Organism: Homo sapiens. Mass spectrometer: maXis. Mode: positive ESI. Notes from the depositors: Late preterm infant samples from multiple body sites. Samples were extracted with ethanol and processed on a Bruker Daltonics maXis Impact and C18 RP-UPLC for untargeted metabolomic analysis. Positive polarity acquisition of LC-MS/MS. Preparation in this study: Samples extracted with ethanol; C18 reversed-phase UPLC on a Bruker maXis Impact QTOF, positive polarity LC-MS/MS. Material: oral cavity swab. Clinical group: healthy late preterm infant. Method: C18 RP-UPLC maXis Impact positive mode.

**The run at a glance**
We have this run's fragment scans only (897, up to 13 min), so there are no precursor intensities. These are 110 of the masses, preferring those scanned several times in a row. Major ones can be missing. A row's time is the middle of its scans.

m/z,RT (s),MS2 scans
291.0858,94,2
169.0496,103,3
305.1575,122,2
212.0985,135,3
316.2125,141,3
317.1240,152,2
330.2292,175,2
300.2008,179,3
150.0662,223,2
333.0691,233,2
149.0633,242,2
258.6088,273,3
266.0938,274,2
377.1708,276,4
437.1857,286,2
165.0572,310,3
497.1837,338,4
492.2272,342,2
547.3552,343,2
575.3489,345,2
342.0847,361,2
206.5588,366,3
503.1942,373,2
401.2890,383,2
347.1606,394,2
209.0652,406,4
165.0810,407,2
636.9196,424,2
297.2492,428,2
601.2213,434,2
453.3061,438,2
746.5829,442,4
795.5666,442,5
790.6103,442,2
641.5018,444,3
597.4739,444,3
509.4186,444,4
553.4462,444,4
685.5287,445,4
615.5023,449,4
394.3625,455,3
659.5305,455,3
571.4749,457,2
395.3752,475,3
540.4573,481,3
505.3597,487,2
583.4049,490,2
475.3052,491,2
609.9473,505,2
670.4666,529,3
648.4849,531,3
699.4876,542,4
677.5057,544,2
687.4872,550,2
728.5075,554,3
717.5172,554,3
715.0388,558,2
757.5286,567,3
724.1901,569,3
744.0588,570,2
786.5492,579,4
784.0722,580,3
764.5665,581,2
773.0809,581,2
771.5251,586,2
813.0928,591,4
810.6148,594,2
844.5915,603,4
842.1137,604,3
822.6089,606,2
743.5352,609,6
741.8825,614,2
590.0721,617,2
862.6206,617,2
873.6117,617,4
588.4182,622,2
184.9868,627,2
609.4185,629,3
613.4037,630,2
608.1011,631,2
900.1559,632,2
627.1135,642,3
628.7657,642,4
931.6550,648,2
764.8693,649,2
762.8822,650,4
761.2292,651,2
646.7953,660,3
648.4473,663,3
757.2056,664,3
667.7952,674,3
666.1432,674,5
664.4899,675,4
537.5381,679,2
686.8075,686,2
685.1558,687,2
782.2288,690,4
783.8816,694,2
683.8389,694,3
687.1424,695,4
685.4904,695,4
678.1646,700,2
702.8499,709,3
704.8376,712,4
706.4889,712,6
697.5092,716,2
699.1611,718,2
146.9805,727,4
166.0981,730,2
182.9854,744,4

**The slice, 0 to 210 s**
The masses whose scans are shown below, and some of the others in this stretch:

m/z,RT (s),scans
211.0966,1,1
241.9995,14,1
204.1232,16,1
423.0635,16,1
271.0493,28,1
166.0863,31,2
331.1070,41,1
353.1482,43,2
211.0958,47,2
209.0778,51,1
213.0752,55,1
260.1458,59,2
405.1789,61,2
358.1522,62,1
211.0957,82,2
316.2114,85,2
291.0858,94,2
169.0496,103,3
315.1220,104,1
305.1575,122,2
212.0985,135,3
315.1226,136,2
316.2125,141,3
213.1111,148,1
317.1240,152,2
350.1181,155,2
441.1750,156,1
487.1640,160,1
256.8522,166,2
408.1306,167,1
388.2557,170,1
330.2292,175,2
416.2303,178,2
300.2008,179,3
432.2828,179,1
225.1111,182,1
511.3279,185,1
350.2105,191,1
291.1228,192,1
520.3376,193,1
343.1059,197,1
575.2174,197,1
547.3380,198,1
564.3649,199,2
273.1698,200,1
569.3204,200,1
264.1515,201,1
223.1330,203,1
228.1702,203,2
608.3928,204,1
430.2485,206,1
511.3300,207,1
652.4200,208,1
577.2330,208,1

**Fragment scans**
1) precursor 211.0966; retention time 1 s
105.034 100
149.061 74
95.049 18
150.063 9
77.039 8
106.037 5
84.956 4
[M+H]+ of C11H14O4, probably 2-(2-Hydroxyethoxy)ethyl benzoate, O=C(OCCOCCO)c1ccccc1. Estimated probability 0.75. Class: Benzene and substituted derivatives.
Peaks:
77.039 C6H5+ phenyl
95.049 C6H7O+ loss of C5H8O3
105.034 C7H5O+ benzoyl
149.061 C9H9O2+ loss of C2H6O2
Candidates for C11H14O4 [M+H]+, with the chance of each:
0.75 2-(2-Hydroxyethoxy)ethyl benzoate, O=C(OCCOCCO)c1ccccc1
0.25 not listed

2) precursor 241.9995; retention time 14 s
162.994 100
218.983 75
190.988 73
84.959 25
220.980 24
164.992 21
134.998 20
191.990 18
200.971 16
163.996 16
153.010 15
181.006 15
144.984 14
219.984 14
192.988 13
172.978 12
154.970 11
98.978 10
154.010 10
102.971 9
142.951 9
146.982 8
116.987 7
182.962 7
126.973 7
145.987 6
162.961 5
Reads as inorganic or metal-containing ion. Estimated probability 0.80.

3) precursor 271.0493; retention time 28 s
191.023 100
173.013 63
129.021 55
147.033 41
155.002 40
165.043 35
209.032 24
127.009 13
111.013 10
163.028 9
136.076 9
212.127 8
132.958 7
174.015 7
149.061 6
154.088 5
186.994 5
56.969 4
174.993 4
Reads as metal adduct ion. Estimated probability 0.62.

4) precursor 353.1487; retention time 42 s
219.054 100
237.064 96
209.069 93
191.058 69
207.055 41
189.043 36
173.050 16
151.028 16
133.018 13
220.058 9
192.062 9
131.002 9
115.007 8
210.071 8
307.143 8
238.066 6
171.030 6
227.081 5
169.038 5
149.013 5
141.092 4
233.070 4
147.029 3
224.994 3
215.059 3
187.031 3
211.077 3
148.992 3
Tentative formulas, best first: C12H25N4O6S+, score 0.12.

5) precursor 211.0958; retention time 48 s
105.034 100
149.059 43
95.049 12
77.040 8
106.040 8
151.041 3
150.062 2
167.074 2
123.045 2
[M+H]+ of C11H14O4, probably 2-(2-Hydroxyethoxy)ethyl benzoate, O=C(OCCOCCO)c1ccccc1. Estimated probability 0.74. Class: Benzene and substituted derivatives.
Peaks:
77.040 C6H5+ phenyl
95.049 C6H7O+ loss of C5H8O3
105.034 C7H5O+ benzoyl
149.059 C9H9O2+ loss of C2H6O2
Candidates for C11H14O4 [M+H]+, with the chance of each:
0.74 2-(2-Hydroxyethoxy)ethyl benzoate, O=C(OCCOCCO)c1ccccc1
0.26 not listed

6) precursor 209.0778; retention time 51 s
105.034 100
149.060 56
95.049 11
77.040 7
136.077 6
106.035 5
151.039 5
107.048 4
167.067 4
Tentative composition C9H14NaO4+. A better scan would help confirm this. Estimated probability 0.67.
Peaks:
77.040 C6H5+
105.034 C7H5O+
149.060 C9H9O2+

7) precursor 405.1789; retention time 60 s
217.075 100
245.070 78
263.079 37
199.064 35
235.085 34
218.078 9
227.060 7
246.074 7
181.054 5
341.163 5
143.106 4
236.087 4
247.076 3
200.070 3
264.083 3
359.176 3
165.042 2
Tentative formulas, best first: C19H25N4O6+, score 0.17.

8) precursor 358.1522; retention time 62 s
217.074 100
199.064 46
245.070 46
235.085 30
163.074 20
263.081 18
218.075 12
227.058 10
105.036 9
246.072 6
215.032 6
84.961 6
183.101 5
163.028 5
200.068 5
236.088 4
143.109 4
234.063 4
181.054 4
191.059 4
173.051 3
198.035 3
Tentative composition C14H25NNaO8+. This ion alone may not settle the call. Estimated probability 0.64.
Peaks:
105.036 C7H5O+

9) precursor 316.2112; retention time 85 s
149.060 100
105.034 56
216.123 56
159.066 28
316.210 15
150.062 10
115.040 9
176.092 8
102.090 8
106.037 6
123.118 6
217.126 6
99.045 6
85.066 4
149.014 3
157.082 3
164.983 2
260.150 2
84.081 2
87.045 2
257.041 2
[M+H]+ of C16H29NO5; a weak lead is COC(=O)CCC(=O)OCCN1C(C)(C)CC(O)CC1(C)C or something close to it. Estimated probability 0.52.
Peaks:
85.066 C5H9O+
99.045 C5H7O2+
102.090 C5H12NO+
105.034 C7H5O+
115.040 C5H7O3+
123.118 C9H15+ loss of C7H15NO5
149.060 C9H9O2+
159.066 C7H11O4+ loss of C9H19NO
176.092 C7H14NO4+ loss of C9H16O
216.123 C10H18NO4+ loss of C6H12O
316.210 C16H30NO5+ precursor
Candidates for C16H29NO5 [M+H]+, with the chance of each:
0.41 COC(=O)CCC(=O)OCCN1C(C)(C)CC(O)CC1(C)C
0.07 C=C(CC(=O)OC)OOCCN1C(C)(C)CC(O)CC1(C)C
0.05 COC(=O)CCC(=O)OCCN1C(C)(C)CCC(O)C1(C)C
0.47 not listed

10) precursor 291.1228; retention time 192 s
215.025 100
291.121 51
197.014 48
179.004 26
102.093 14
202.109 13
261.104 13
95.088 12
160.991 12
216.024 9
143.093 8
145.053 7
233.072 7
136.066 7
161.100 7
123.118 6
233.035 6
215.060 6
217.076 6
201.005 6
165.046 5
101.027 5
Tentative composition C14H20NaO5+. This ion alone may not settle the call. Much of the strong signal is not assigned to this ion.

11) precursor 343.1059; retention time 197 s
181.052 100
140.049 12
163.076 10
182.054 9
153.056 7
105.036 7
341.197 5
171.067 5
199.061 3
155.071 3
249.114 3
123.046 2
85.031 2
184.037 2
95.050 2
[M+H-H2O]+ of C15H20O10; a weak lead is COc1cc(C(=O)OCC2OC(O)C(O)C(O)C2O)cc(OC)c1O or something close to it. Estimated probability 0.52. Class: Tannins.
Peaks:
153.056 C8H9O3+ loss of C7H10O6
163.076 C10H11O2+ loss of C5H8O7
171.067 C8H11O4+ loss of C7H8O5
181.052 C9H9O4+ loss of C6H10O5

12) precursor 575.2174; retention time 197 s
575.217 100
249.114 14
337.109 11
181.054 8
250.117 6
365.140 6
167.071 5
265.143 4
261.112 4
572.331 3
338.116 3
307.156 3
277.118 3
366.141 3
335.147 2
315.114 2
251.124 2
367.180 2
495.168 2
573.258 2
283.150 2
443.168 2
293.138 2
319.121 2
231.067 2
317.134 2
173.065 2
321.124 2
[M+Na]+ of C27H36O12; probably Lyoniside, COc1cc(C2c3c(cc(OC)c(O)c3OC)CC(CO)C2COC2OCC(O)C(O)C2O)cc(OC)c1O or a near isomer. A better scan would help confirm this. Estimated probability 0.70.
Peaks:
167.071 C9H11O3+
231.067 C13H11O4+
249.114 C14H17O4+
251.124 C12H20NaO4+
277.118 C17H18NaO2+
317.134 C16H22NaO5+
367.180 C19H27O7+
443.168 C22H28NaO8+ loss of C5H8O4
575.217 C27H36NaO12+ precursor
Candidates for C27H36O12 [M+Na]+, with the chance of each:
0.21 Lyoniside, COc1cc(C2c3c(cc(OC)c(O)c3OC)CC(CO)C2COC2OCC(O)C(O)C2O)cc(OC)c1O
0.04 COc1cc(C2c3c(cc(OC)c(OC4OCC(O)C(O)C4O)c3OC)CC(CO)C2CO)cc(OC)c1O
0.75 not listed

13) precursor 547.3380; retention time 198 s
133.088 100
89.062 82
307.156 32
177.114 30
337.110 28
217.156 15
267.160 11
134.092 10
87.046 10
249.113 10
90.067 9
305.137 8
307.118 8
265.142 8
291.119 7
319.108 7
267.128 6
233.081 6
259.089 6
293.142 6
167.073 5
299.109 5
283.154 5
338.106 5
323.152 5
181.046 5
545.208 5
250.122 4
[M+H]+ of C24H50O13; best candidate, uncertain: dodecaethylene glycol, OCCOCCOCCOCCOCCOCCOCCOCCOCCOCCOCCOCCO. Estimated probability 0.69. Class: Organooxygen compounds.
Peaks:
89.062 C4H9O2+
133.088 C6H13O3+
177.114 C8H17O4+
233.081 C13H13O4+
249.113 C14H17O4+
265.142 C15H21O4+
267.160 C15H23O4+
283.154 C15H23O5+
293.142 C16H21O5+
Candidates for C24H50O13 [M+H]+, with the chance of each:
0.69 dodecaethylene glycol, OCCOCCOCCOCCOCCOCCOCCOCCOCCOCCOCCOCCO
0.31 not listed

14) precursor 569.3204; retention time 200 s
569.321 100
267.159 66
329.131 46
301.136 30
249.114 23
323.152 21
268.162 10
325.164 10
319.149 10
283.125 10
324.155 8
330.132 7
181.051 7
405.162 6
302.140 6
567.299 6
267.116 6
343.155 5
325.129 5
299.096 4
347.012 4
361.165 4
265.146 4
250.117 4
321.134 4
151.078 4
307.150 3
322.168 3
Comes out with scan 13, and the two masses fit one molecule, C24H50O13, as [M+H]+ there and [M+Na]+ here. The ion is then C24H50NaO13+.

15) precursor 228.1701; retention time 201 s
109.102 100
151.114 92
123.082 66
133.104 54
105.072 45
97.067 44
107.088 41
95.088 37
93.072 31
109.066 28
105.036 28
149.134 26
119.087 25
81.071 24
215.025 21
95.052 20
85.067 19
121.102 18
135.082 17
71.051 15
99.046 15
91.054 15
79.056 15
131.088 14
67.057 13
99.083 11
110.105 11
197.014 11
C13H23O3+; most likely C13H22O3 as [M+H]+. No structure assigned. What was isolated is the M+1 isotope of that ion. Estimated probability 0.74.

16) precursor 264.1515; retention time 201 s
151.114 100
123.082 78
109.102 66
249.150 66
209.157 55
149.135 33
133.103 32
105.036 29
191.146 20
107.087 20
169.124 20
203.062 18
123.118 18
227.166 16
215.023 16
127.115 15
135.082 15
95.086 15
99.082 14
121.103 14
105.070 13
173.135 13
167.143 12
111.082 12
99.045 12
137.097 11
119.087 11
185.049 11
Fragments with one fitting formula: 123.118 C9H15+, 121.103 C9H13+, 109.102 C8H13+, 107.087 C8H11+, 95.086 C7H11+.

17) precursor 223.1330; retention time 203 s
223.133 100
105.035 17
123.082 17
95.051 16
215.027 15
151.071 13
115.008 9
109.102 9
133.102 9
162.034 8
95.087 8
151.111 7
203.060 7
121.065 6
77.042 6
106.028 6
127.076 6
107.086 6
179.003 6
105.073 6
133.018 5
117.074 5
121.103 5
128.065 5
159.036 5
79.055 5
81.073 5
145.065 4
Tentative composition C13H19O3+.

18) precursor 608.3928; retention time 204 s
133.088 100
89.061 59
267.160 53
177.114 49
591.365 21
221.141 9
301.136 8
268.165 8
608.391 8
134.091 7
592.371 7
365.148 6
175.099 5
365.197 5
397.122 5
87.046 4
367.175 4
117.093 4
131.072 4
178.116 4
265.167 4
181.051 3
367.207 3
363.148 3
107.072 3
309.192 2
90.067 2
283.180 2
[M+NH4]+ of C26H54O14; best candidate, uncertain: HO-PEG13-OH, OCCOCCOCCOCCOCCOCCOCCOCCOCCOCCOCCOCCOCCO. Estimated probability 0.61. Class: Organooxygen compounds.
Peaks:
87.046 C4H7O2+
89.061 C4H9O2+
117.093 C6H13O2+
131.072 C6H11O3+
133.088 C6H13O3+
175.099 C8H15O4+
177.114 C8H17O4+
267.160 C15H23O4+
591.365 C26H55O14+ loss of NH3
608.391 C26H58NO14+ precursor
Candidates for C26H54O14 [M+NH4]+, with the chance of each:
0.61 HO-PEG13-OH, OCCOCCOCCOCCOCCOCCOCCOCCOCCOCCOCCOCCOCCO
0.39 not listed

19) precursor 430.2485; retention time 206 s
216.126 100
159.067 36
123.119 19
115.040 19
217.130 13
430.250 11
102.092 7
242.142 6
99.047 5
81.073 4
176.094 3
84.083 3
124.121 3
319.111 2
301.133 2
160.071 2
[M+H]+ of C21H35NO8, probably COC(=O)CCC(=O)OCCN1C(C)(C)CC(OC(=O)CCC(=O)OC)CC1(C)C. Estimated probability 0.78. Class: Carboxylic acids and derivatives.
Peaks:
102.092 C5H12NO+
115.040 C5H7O3+
123.119 C9H15+
159.067 C7H11O4+
216.126 C10H18NO4+
242.142 C12H20NO4+ loss of C9H16O4
430.250 C21H36NO8+ precursor
Candidates for C21H35NO8 [M+H]+, with the chance of each:
0.78 COC(=O)CCC(=O)OCCN1C(C)(C)CC(OC(=O)CCC(=O)OC)CC1(C)C
0.22 not listed

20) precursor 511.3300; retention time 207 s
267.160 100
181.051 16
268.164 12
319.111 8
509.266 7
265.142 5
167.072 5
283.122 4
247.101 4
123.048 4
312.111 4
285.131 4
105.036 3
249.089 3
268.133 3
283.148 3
Tentative composition C26H48NaO8+. A better scan would help confirm this. Estimated probability 0.81.
Peaks:
167.072 C9H11O3+
181.051 C9H9O4+

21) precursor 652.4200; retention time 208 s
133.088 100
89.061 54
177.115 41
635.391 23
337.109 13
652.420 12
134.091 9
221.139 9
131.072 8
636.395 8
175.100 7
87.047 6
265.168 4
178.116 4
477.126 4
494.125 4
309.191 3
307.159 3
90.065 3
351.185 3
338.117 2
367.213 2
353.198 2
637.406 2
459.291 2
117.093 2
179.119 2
[M+NH4]+ of C28H58O15, probably HO-PEG14-OH, OCCOCCOCCOCCOCCOCCOCCOCCOCCOCCOCCOCCOCCOCCO. Estimated probability 0.84. Class: Organooxygen compounds.
Peaks:
89.061 C4H9O2+
131.072 C6H11O3+
133.088 C6H13O3+
177.115 C8H17O4+
221.139 C10H21O5+
635.391 C28H59O15+ loss of NH3
652.420 C28H62NO15+ precursor
Candidates for C28H58O15 [M+NH4]+, with the chance of each:
0.84 HO-PEG14-OH, OCCOCCOCCOCCOCCOCCOCCOCCOCCOCCOCCOCCOCCOCCO
0.16 not listed

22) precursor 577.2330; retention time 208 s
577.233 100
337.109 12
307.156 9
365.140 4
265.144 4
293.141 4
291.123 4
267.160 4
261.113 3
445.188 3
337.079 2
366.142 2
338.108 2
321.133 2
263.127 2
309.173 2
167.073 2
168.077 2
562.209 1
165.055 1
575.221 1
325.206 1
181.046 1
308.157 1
C27H38NaO12+; most likely C27H38O12 as [M+Na]+. No structure assigned. This ion alone may not settle the call. Estimated probability 0.85.
Peaks:
181.046 C7H10NaO4+
293.141 C16H21O5+
309.173 C17H25O5+
325.206 C18H29O5+
337.079 C12H17O11+
577.233 C27H38NaO12+ precursor

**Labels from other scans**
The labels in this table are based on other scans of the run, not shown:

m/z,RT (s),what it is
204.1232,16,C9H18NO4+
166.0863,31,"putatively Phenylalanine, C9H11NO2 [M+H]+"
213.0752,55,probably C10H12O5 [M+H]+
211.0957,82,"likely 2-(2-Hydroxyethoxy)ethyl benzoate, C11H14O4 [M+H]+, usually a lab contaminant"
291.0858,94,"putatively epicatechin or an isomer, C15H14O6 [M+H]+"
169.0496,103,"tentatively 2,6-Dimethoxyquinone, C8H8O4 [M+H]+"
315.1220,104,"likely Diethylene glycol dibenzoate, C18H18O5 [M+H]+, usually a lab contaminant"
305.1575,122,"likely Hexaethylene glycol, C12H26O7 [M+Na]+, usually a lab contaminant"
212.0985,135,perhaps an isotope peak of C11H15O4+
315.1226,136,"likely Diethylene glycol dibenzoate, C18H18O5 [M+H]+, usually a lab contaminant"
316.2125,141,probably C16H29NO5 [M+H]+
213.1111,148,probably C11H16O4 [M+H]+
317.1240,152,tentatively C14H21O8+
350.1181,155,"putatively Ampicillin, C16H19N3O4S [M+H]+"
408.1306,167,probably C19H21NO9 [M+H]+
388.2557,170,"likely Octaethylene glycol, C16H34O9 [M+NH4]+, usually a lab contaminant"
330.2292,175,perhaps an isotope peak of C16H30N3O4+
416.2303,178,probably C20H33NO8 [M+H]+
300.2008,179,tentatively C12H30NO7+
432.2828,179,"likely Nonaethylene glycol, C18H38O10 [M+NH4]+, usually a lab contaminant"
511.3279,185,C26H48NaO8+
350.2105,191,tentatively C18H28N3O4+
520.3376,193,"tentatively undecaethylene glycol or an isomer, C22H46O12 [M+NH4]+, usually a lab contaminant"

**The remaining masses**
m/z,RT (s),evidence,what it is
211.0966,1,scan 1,"likely 2-(2-Hydroxyethoxy)ethyl benzoate, C11H14O4 [M+H]+, usually a lab contaminant"
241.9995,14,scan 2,probably an inorganic or metal-containing ion
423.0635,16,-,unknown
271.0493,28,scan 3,probably a metal adduct ion
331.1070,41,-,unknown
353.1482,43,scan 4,unknown
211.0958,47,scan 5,"likely 2-(2-Hydroxyethoxy)ethyl benzoate, C11H14O4 [M+H]+, usually a lab contaminant"
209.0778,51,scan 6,tentatively C9H14NaO4+
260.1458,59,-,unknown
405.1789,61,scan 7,unknown
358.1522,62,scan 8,tentatively C14H25NNaO8+
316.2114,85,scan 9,"tentatively COC(=O)CCC(=O)OCCN1C(C)(C)CC(O)CC1(C)C or an isomer, C16H29NO5 [M+H]+, usually a lab contaminant"
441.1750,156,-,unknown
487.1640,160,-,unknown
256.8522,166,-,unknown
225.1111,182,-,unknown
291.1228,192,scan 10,tentatively C14H20NaO5+ (the spectrum may be mixed)
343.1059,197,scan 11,"tentatively COc1cc(C(=O)OCC2OC(O)C(O)C(O)C2O)cc(OC)c1O or an isomer, C15H20O10 [M+H-H2O]+"
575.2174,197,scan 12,"likely Lyoniside or an isomer, C27H36O12 [M+Na]+"
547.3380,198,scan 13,"tentatively dodecaethylene glycol, C24H50O13 [M+H]+, usually a lab contaminant"
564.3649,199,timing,"probably [M+NH4]+ of the molecule that gives 547.3380 (tentatively dodecaethylene glycol), usually a lab contaminant"
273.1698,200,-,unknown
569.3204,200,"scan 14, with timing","probably [M+Na]+ of the molecule that gives 547.3380 (tentatively dodecaethylene glycol), usually a lab contaminant"
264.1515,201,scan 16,unknown
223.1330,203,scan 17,tentatively C13H19O3+
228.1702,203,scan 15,perhaps an isotope peak of C13H23O3+
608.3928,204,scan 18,"tentatively HO-PEG13-OH, C26H54O14 [M+NH4]+, usually a lab contaminant"
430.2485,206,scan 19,"likely COC(=O)CCC(=O)OCCN1C(C)(C)CC(OC(=O)CCC(=O)OC)CC1(C)C, C21H35NO8 [M+H]+, usually a lab contaminant"
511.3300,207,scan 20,tentatively C26H48NaO8+
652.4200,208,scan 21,"likely HO-PEG14-OH, C28H58O15 [M+NH4]+, usually a lab contaminant"
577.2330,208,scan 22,probably C27H38O12 [M+Na]+

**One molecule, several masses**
- At 198 s, 3 masses probably come from one molecule, tentatively dodecaethylene glycol (C24H50O13), usually a lab contaminant: 547.3380 [M+H]+, 569.3204 [M+Na]+ and 564.3649 [M+NH4]+.